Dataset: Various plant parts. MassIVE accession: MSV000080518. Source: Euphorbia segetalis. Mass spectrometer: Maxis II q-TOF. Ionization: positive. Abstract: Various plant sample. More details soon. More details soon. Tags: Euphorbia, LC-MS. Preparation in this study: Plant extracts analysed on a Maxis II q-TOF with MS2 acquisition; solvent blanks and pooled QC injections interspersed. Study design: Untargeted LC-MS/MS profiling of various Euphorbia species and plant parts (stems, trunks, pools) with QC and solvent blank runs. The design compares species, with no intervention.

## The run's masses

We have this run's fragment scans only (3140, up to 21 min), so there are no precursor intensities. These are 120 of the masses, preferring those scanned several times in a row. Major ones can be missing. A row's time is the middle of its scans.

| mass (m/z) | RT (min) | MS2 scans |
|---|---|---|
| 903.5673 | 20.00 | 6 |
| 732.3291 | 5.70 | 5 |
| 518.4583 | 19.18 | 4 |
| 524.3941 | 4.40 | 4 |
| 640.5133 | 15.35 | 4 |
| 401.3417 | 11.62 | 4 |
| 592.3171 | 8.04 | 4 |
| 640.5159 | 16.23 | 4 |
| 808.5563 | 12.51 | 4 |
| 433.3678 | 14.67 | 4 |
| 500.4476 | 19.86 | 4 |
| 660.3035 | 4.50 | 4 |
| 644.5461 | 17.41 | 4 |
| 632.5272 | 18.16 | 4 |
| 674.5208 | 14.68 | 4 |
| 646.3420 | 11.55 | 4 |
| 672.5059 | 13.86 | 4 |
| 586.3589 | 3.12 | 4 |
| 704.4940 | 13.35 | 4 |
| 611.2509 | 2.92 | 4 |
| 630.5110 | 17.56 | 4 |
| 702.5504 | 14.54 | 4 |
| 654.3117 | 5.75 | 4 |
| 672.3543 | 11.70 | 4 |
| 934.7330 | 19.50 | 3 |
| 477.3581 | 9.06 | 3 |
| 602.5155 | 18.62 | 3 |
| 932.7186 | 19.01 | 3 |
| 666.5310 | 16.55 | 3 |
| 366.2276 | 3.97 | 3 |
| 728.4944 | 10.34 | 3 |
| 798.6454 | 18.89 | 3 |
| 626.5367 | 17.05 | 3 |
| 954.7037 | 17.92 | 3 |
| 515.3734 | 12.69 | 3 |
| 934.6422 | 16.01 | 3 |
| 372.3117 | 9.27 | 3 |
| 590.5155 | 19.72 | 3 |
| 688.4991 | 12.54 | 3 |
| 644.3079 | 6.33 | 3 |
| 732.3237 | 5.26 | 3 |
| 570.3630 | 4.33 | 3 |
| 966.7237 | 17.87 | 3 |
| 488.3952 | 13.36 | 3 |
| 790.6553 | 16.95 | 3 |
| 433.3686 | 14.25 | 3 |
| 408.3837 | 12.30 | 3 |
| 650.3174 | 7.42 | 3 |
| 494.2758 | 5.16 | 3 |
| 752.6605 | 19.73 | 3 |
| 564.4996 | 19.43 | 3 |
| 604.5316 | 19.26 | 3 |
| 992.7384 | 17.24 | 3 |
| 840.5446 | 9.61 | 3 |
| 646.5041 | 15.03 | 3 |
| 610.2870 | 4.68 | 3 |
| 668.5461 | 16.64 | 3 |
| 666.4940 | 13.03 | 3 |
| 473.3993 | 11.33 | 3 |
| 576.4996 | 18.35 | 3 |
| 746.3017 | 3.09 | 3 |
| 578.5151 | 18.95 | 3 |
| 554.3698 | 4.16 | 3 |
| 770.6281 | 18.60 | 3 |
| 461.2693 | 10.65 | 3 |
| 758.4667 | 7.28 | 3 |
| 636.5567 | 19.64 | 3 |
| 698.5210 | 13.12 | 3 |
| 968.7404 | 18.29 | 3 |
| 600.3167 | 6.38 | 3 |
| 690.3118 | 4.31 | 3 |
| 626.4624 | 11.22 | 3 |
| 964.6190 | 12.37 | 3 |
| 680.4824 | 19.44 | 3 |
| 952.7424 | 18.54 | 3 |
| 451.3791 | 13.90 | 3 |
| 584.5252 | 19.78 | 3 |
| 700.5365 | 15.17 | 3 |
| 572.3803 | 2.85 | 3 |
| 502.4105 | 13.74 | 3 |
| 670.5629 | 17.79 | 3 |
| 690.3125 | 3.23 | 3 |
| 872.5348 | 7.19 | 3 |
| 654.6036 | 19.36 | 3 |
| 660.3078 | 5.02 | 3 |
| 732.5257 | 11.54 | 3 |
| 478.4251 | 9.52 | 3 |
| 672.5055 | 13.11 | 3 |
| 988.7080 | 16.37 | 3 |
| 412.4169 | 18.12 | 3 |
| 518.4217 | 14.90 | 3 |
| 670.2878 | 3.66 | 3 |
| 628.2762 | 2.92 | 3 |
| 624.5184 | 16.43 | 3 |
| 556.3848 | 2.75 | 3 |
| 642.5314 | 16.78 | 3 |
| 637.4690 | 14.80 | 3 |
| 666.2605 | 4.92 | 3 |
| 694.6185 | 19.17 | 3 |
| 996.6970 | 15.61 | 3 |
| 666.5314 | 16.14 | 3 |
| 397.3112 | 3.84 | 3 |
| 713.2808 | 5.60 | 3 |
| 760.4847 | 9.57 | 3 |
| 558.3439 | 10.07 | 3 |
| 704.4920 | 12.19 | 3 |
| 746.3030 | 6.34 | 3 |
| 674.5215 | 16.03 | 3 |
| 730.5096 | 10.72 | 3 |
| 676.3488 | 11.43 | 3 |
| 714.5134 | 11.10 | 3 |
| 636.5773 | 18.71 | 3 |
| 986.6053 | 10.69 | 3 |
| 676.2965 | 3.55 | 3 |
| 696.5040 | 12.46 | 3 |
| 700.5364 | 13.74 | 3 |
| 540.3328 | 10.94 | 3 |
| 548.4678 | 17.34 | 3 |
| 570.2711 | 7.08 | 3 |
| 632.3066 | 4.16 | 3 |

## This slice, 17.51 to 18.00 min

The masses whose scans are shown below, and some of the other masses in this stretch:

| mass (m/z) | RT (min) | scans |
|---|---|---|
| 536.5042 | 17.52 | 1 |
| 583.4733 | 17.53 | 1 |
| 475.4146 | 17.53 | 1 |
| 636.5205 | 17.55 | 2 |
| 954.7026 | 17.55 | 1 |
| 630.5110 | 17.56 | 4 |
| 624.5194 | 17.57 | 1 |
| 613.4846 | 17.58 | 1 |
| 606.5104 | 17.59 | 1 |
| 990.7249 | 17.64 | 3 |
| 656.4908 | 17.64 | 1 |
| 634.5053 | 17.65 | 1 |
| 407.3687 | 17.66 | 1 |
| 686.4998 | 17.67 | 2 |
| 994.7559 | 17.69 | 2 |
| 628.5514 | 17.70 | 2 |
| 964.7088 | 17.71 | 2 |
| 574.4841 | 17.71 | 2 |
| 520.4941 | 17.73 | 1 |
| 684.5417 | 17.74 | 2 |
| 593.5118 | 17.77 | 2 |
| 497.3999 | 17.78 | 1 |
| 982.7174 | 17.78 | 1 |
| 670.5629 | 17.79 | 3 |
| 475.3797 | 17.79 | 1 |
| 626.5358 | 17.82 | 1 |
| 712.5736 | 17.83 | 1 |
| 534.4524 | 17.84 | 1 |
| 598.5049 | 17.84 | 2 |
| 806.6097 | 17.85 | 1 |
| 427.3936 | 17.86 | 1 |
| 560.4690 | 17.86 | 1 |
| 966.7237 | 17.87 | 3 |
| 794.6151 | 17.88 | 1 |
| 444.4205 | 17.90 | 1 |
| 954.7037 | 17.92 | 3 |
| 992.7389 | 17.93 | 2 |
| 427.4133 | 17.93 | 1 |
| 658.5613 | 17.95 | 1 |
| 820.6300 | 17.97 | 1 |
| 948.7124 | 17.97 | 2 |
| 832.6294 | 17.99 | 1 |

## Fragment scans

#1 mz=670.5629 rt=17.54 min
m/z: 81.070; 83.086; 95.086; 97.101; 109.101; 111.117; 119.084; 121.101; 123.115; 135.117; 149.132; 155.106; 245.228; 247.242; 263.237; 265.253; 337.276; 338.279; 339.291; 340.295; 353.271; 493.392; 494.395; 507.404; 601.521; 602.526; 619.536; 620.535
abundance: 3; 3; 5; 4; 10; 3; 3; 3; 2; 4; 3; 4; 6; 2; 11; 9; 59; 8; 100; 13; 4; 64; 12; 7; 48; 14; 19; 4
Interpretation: Composition C39H76NO7+; not identified further. Estimated probability 0.95.
Peaks: 95.086 C7H11+; 97.101 C7H13+; 109.101 C8H13+; 135.117 C10H15+; 263.237 C18H31O+; 265.253 C18H33O+; 337.276 C24H35N+•; 339.291 C24H37N+•

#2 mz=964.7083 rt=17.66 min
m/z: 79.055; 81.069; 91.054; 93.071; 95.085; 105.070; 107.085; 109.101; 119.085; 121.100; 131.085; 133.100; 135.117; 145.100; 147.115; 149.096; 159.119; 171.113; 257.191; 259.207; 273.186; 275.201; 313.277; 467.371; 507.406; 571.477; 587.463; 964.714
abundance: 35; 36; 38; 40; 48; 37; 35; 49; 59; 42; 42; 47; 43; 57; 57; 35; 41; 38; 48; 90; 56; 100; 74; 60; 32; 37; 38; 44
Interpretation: Fragments with one fitting formula: 149.096 C10H13O+, 135.117 C10H15+, 131.085 C10H11+, 119.085 C9H11+, 109.101 C8H13+, 107.085 C8H11+, 105.070 C8H9+, 95.085 C7H11+, 91.054 C7H7+, 81.069 C6H9+, 79.055 C6H7+. Commonly read as 91.054 (benzyl or tropylium), though other structures fit.

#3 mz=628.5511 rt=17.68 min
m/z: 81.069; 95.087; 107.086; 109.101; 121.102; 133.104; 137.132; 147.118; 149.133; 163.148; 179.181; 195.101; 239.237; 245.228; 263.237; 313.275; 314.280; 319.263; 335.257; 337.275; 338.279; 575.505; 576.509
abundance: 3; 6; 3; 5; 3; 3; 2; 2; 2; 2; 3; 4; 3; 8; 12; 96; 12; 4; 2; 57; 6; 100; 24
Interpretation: Composition C37H74NO6+; not identified further. Estimated probability 0.99.
Peaks: 109.101 C8H13+; 195.101 C11H15O3+; 263.237 C18H31O+; 313.275 C22H35N+•; 337.275 C24H35N+•

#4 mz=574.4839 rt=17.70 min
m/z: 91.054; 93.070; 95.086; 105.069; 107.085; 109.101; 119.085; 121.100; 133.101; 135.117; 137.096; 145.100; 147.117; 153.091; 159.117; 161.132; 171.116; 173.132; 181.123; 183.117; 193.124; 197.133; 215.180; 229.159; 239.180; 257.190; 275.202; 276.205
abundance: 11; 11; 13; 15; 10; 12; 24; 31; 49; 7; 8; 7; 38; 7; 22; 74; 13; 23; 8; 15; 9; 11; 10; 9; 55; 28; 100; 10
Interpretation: Composition C36H64NO4+; not identified further. Estimated probability 0.96.
Peaks: 91.054 C7H7+; 93.070 C7H9+; 95.086 C7H11+; 105.069 C8H9+; 107.085 C8H11+; 109.101 C8H13+; 119.085 C9H11+; 135.117 C10H15+; 137.096 C9H13O+; 145.100 C11H13+; 147.117 C11H15+; 153.091 C9H13O2+; 159.117 C12H15+; 161.132 C12H17+; 171.116 C13H15+; 173.132 C13H17+; 181.123 C11H17O2+; 183.117 C14H15+; 197.133 C15H17+; 215.180 C16H23+; 229.159 C16H21O+; 239.180 C18H23+; 257.190 C18H25O+

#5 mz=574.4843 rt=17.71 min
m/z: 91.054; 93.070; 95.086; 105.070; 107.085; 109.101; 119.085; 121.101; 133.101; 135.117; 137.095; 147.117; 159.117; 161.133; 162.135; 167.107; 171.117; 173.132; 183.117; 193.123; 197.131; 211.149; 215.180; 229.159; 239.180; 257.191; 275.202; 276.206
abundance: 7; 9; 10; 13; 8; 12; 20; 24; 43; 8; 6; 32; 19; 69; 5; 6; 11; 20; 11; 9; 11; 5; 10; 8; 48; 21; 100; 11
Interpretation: Composition C36H64NO4+; not identified further. Estimated probability 0.96.
Peaks: 91.054 C7H7+; 93.070 C7H9+; 95.086 C7H11+; 105.070 C8H9+; 107.085 C8H11+; 109.101 C8H13+; 119.085 C9H11+; 135.117 C10H15+; 137.095 C9H13O+; 147.117 C11H15+; 159.117 C12H15+; 161.133 C12H17+; 167.107 C10H15O2+; 171.117 C13H15+; 173.132 C13H17+; 183.117 C14H15+; 193.123 C12H17O2+; 197.131 C15H17+; 211.149 C16H19+; 229.159 C16H21O+; 257.191 C18H25O+

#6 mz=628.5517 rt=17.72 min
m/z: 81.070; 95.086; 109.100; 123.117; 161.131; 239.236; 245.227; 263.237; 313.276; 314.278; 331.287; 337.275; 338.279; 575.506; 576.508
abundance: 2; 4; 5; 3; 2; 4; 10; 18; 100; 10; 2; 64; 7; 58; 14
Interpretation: Composition C37H74NO6+; not identified further. Estimated probability 0.99.
Peaks: 95.086 C7H11+; 109.100 C8H13+; 263.237 C18H31O+; 313.276 C22H35N+•; 337.275 C24H35N+•

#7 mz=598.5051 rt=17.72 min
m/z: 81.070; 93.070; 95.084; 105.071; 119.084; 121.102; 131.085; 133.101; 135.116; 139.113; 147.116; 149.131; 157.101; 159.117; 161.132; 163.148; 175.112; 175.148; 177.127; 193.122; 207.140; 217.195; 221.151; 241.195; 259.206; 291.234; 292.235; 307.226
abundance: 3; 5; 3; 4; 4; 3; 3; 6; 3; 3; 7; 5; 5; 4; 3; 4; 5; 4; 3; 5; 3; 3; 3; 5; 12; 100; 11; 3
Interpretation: Best ion formula, uncertain: C35H68NO6+. This spectrum alone may not be enough to confirm it.

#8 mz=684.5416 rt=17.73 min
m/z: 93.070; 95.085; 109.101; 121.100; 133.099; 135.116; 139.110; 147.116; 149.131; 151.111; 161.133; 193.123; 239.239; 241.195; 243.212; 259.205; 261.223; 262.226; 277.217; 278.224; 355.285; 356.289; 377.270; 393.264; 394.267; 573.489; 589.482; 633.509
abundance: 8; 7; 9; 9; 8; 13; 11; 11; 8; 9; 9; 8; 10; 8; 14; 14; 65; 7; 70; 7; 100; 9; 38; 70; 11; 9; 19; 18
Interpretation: Fragments with one fitting formula: 161.133 C12H17+, 151.111 C10H15O+, 147.116 C11H15+, 135.116 C10H15+, 109.101 C8H13+, 95.085 C7H11+, 93.070 C7H9+.

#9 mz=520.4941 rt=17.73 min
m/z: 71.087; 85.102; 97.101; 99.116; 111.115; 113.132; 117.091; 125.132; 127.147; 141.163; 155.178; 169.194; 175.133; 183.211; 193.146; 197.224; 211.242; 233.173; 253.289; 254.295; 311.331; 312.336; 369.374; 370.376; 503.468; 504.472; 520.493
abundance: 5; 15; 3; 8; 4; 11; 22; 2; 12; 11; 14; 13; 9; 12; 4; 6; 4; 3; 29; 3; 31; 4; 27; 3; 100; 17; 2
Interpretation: C30H66NO5+; most likely C30H62O5 as [M+NH4]+. No structure assigned. Estimated probability 0.96.
Peaks: 85.102 C6H13+; 99.116 C7H15+; 113.132 C8H17+; 117.091 C6H13O2+; 141.163 C10H21+; 155.178 C11H23+; 169.194 C12H25+; 175.133 C9H19O3+; 183.211 C13H27+; 211.242 C15H31+; 253.289 C18H37+; 503.468 C30H63O5+ (loss of NH3); 520.493 precursor
Candidates for C30H62O5 [M+NH4]+, with the chance of each: CCCCCCCCCCCCCCCCCCOCC(C)OCC(C)OCC(C)OCC(C)O: 13%; 2-[2-[2-(2-octadecoxypropoxy)propoxy]propoxy]propan-1-ol, CCCCCCCCCCCCCCCCCCOC(C)COC(C)COC(C)COC(C)CO: 4%; something else: 83%

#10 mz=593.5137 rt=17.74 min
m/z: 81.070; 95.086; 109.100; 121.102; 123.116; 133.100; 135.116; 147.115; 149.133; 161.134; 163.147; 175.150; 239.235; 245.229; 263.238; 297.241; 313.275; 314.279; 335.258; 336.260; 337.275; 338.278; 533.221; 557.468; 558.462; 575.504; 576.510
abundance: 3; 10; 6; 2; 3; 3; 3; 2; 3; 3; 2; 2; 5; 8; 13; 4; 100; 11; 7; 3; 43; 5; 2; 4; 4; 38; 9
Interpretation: Composition C37H69O5+; not identified further. A better scan would help confirm this.

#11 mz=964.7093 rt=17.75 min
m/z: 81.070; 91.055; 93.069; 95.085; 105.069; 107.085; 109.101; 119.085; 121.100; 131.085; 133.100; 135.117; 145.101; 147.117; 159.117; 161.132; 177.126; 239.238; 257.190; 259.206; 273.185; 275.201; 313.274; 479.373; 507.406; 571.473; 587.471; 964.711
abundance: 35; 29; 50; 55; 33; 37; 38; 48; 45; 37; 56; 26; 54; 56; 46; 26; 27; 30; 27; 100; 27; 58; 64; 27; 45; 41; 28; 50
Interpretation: Fragments with one fitting formula: 161.132 C12H17+, 159.117 C12H15+, 147.117 C11H15+, 145.101 C11H13+, 135.117 C10H15+, 131.085 C10H11+, 119.085 C9H11+, 109.101 C8H13+, 107.085 C8H11+, 105.069 C8H9+, 95.085 C7H11+, 93.069 C7H9+, 91.055 C7H7+, 81.070 C6H9+. Commonly read as 91.055 (benzyl or tropylium), though other structures fit.

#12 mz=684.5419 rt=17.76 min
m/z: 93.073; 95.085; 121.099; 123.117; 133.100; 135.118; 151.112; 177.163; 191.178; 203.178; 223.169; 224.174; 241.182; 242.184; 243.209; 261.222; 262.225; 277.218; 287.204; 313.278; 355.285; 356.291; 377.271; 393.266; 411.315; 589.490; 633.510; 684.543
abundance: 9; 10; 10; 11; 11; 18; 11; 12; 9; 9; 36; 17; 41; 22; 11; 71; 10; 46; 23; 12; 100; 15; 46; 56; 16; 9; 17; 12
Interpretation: Fragments with one fitting formula: 151.112 C10H15O+, 123.117 C9H15+, 95.085 C7H11+.

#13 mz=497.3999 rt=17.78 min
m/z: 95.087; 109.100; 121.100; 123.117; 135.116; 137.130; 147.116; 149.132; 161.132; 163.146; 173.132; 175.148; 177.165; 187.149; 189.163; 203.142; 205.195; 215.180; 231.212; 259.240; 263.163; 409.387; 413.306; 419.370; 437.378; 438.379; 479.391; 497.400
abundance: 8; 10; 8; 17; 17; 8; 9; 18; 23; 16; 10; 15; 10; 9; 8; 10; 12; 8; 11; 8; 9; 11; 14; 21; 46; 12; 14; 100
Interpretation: Best ion formula, uncertain: C33H53O3+. A better scan would help confirm this. Estimated probability 0.85.
Peaks: 109.100 C8H13+; 123.117 C9H15+; 135.116 C10H15+; 147.116 C11H15+; 149.132 C11H17+; 161.132 C12H17+; 173.132 C13H17+; 175.148 C13H19+; 189.163 C14H21+; 203.142 C14H19O+; 205.195 C15H25+; 259.240 C19H31+; 263.163 C16H23O3+; 437.378 C31H49O+ (loss of C2H4O2); 497.400 precursor
Candidates for C33H52O3 [M+H]+, with the chance of each: C=C(C)C1CCC2(C(C)=O)CCC3(C)C(CCC4C5(C)CCC(OC(C)=O)C(C)(C)C5CCC43C)C12: 5%; CC(=O)OC1CCC2(C)C(CCC3(C)C2CCC2C4=CC(C)(C)CCC4(C(C)=O)CCC23C)C1(C)C: 4%; C=CCOC(=O)C12CCC(C(=C)C)C1C1CCC3C4(C)CCC(O)C(C)(C)C4CCC3(C)C1(C)CC2: 4%; CC(=O)OC1CCC2(C)C(CCC3(C)C2CC=C2C4C(C)C(C)CCC4(C)CCC23C)C1(C)C(C)=O: 3%; something else: 84%

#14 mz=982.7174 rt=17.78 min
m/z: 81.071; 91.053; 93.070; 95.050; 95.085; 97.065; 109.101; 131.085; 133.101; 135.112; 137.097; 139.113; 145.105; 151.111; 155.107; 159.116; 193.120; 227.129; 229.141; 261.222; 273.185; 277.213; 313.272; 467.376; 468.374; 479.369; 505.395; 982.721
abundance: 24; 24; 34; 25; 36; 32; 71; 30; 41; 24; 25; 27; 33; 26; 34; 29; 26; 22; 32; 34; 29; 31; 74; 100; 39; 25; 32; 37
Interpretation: Fragments with one fitting formula: 159.116 C12H15+, 155.107 C9H15O2+, 135.112 C5H15N2O2+, 131.085 C10H11+, 109.101 C8H13+, 97.065 C6H9O+, 95.085 C7H11+, 93.070 C7H9+.

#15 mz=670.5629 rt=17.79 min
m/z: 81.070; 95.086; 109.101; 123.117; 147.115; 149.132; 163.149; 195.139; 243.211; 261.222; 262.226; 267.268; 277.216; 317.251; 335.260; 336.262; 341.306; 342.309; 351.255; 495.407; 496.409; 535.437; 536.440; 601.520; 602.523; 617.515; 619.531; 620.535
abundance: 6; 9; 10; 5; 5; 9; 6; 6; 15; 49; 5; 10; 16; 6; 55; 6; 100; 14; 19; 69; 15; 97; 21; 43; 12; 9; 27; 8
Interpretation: Composition C39H76NO7+; not identified further.

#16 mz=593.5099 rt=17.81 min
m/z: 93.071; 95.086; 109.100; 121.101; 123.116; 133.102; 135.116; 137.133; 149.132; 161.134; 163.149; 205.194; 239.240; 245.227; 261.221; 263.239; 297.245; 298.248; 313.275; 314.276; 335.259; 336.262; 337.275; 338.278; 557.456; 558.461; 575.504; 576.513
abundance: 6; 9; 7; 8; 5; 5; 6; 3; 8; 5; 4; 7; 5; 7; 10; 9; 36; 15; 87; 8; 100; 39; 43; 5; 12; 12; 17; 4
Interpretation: Fragments with one fitting formula: 149.132 C11H17+, 135.116 C10H15+, 123.116 C9H15+, 95.086 C7H11+.

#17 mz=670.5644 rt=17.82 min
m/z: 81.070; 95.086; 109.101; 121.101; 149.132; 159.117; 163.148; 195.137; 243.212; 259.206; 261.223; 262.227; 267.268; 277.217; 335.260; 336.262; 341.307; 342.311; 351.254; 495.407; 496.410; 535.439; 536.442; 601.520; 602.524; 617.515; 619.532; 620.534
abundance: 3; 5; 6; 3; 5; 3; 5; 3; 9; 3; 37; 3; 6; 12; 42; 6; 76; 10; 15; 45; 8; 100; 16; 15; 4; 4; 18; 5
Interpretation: Composition C39H76NO7+; not identified further. A better scan would help confirm this.

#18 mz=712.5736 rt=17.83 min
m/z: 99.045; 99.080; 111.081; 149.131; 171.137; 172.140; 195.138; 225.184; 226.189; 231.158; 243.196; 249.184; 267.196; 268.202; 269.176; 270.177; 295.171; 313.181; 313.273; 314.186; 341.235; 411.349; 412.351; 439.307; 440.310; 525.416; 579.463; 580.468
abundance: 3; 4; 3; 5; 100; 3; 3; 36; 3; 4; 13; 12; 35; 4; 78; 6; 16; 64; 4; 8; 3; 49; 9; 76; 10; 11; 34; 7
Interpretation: Best ion formula, uncertain: C41H78NO8+. Estimated probability 0.90.
Peaks: 171.137 C10H19O2+; 225.184 C14H25O2+; 243.196 C14H27O3+; 249.184 C16H25O2+; 267.196 C19H25N+•; 269.176 C18H23NO+•; 313.273 C19H37O3+; 525.416 C31H57O6+ (loss of C10H21NO2)

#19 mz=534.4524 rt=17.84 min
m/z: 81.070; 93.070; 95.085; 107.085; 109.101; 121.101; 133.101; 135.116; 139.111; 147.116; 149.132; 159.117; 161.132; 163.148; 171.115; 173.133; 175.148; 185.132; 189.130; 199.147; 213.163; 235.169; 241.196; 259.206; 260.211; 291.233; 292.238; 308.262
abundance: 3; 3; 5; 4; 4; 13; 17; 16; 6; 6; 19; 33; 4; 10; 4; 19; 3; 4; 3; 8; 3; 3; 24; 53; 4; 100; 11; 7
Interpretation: Best ion formula, uncertain: C33H60NO4+. Estimated probability 0.57.
Peaks: 95.085 C7H11+; 135.116 C10H15+; 139.111 C9H15O+; 147.116 C11H15+; 149.132 C11H17+; 159.117 C12H15+; 161.132 C12H17+; 163.148 C12H19+; 173.133 C13H17+; 185.132 C14H17+; 199.147 C15H19+; 259.206 C18H27O+
Candidates for C33H56O4 [M+NH4]+, with the chance of each: CCC=CCC=CCC=CCC=CCCCCCCC(=O)OC(CCCCCC)CCCCCC(=O)O: 13%; CCC=CCC=CCC=CCC=CCCC(=O)OC(CCCCCCCC)CCCCCCCC(=O)O: 4%; CCC=CCC=CCC=CCC=CCCCCCCCCC(=O)OC(CCCC)CCCCCC(=O)O: 3%; 9-heptanoyloxyhexacosa-14,17,20,23-tetraenoic acid, CCC=CCC=CCC=CCC=CCCCCC(CCCCCCCC(=O)O)OC(=O)CCCCCC: 3%; something else: 77%

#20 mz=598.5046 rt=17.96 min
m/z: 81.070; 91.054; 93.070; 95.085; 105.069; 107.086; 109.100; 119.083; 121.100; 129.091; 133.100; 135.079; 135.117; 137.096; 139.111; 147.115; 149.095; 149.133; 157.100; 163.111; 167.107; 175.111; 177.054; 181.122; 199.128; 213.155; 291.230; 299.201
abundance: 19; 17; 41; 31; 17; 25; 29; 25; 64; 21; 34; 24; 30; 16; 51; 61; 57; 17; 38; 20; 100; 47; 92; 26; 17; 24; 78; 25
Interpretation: Fragments with one fitting formula: 157.100 C12H13+, 137.096 C9H13O+, 135.117 C10H15+, 129.091 C7H13O2+, 109.100 C8H13+, 95.085 C7H11+, 93.070 C7H9+, 91.054 C7H7+, 81.070 C6H9+. Commonly read as 91.054 (benzyl or tropylium), though other structures fit.

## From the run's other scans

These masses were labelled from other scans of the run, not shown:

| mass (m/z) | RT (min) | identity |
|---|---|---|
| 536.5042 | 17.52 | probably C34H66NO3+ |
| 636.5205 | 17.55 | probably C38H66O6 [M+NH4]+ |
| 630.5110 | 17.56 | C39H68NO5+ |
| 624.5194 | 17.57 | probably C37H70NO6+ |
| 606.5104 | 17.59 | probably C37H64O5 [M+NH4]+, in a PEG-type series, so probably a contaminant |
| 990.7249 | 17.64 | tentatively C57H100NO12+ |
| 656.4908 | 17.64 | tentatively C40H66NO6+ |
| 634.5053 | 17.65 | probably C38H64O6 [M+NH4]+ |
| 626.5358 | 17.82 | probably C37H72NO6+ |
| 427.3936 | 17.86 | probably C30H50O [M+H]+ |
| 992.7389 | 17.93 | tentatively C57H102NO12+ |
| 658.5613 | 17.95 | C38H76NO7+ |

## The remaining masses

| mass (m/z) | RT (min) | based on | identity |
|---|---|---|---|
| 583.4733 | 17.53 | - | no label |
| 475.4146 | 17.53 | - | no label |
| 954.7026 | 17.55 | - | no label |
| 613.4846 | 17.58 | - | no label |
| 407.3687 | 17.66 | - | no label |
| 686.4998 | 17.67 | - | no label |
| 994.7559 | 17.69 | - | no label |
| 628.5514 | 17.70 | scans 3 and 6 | C37H74NO6+ |
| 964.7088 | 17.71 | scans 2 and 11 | no label |
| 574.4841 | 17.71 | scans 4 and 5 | C36H64NO4+ |
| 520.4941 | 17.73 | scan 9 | probably C30H62O5 [M+NH4]+ |
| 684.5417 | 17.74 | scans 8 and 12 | no label |
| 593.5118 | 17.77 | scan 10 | probably C37H69O5+ |
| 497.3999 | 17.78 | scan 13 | tentatively C33H53O3+ |
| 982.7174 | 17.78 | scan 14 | no label |
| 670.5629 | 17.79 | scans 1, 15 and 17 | C39H76NO7+ |
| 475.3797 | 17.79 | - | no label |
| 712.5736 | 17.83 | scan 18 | tentatively C41H78NO8+ |
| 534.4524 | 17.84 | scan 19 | tentatively C33H60NO4+ |
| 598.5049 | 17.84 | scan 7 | tentatively C35H68NO6+ |
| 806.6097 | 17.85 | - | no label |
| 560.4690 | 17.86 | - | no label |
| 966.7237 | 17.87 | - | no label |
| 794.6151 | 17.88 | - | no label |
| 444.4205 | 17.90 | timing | probably [M+NH4]+ of the molecule that gives 427.3936 (C30H50O) |
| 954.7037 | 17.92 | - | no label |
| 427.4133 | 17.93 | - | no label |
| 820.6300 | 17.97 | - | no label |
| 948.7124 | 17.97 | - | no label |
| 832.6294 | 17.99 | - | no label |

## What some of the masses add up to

- At 17.86 min, 2 masses probably come from one molecule, C30H50O: 427.3936 [M+H]+ and 444.4205 [M+NH4]+.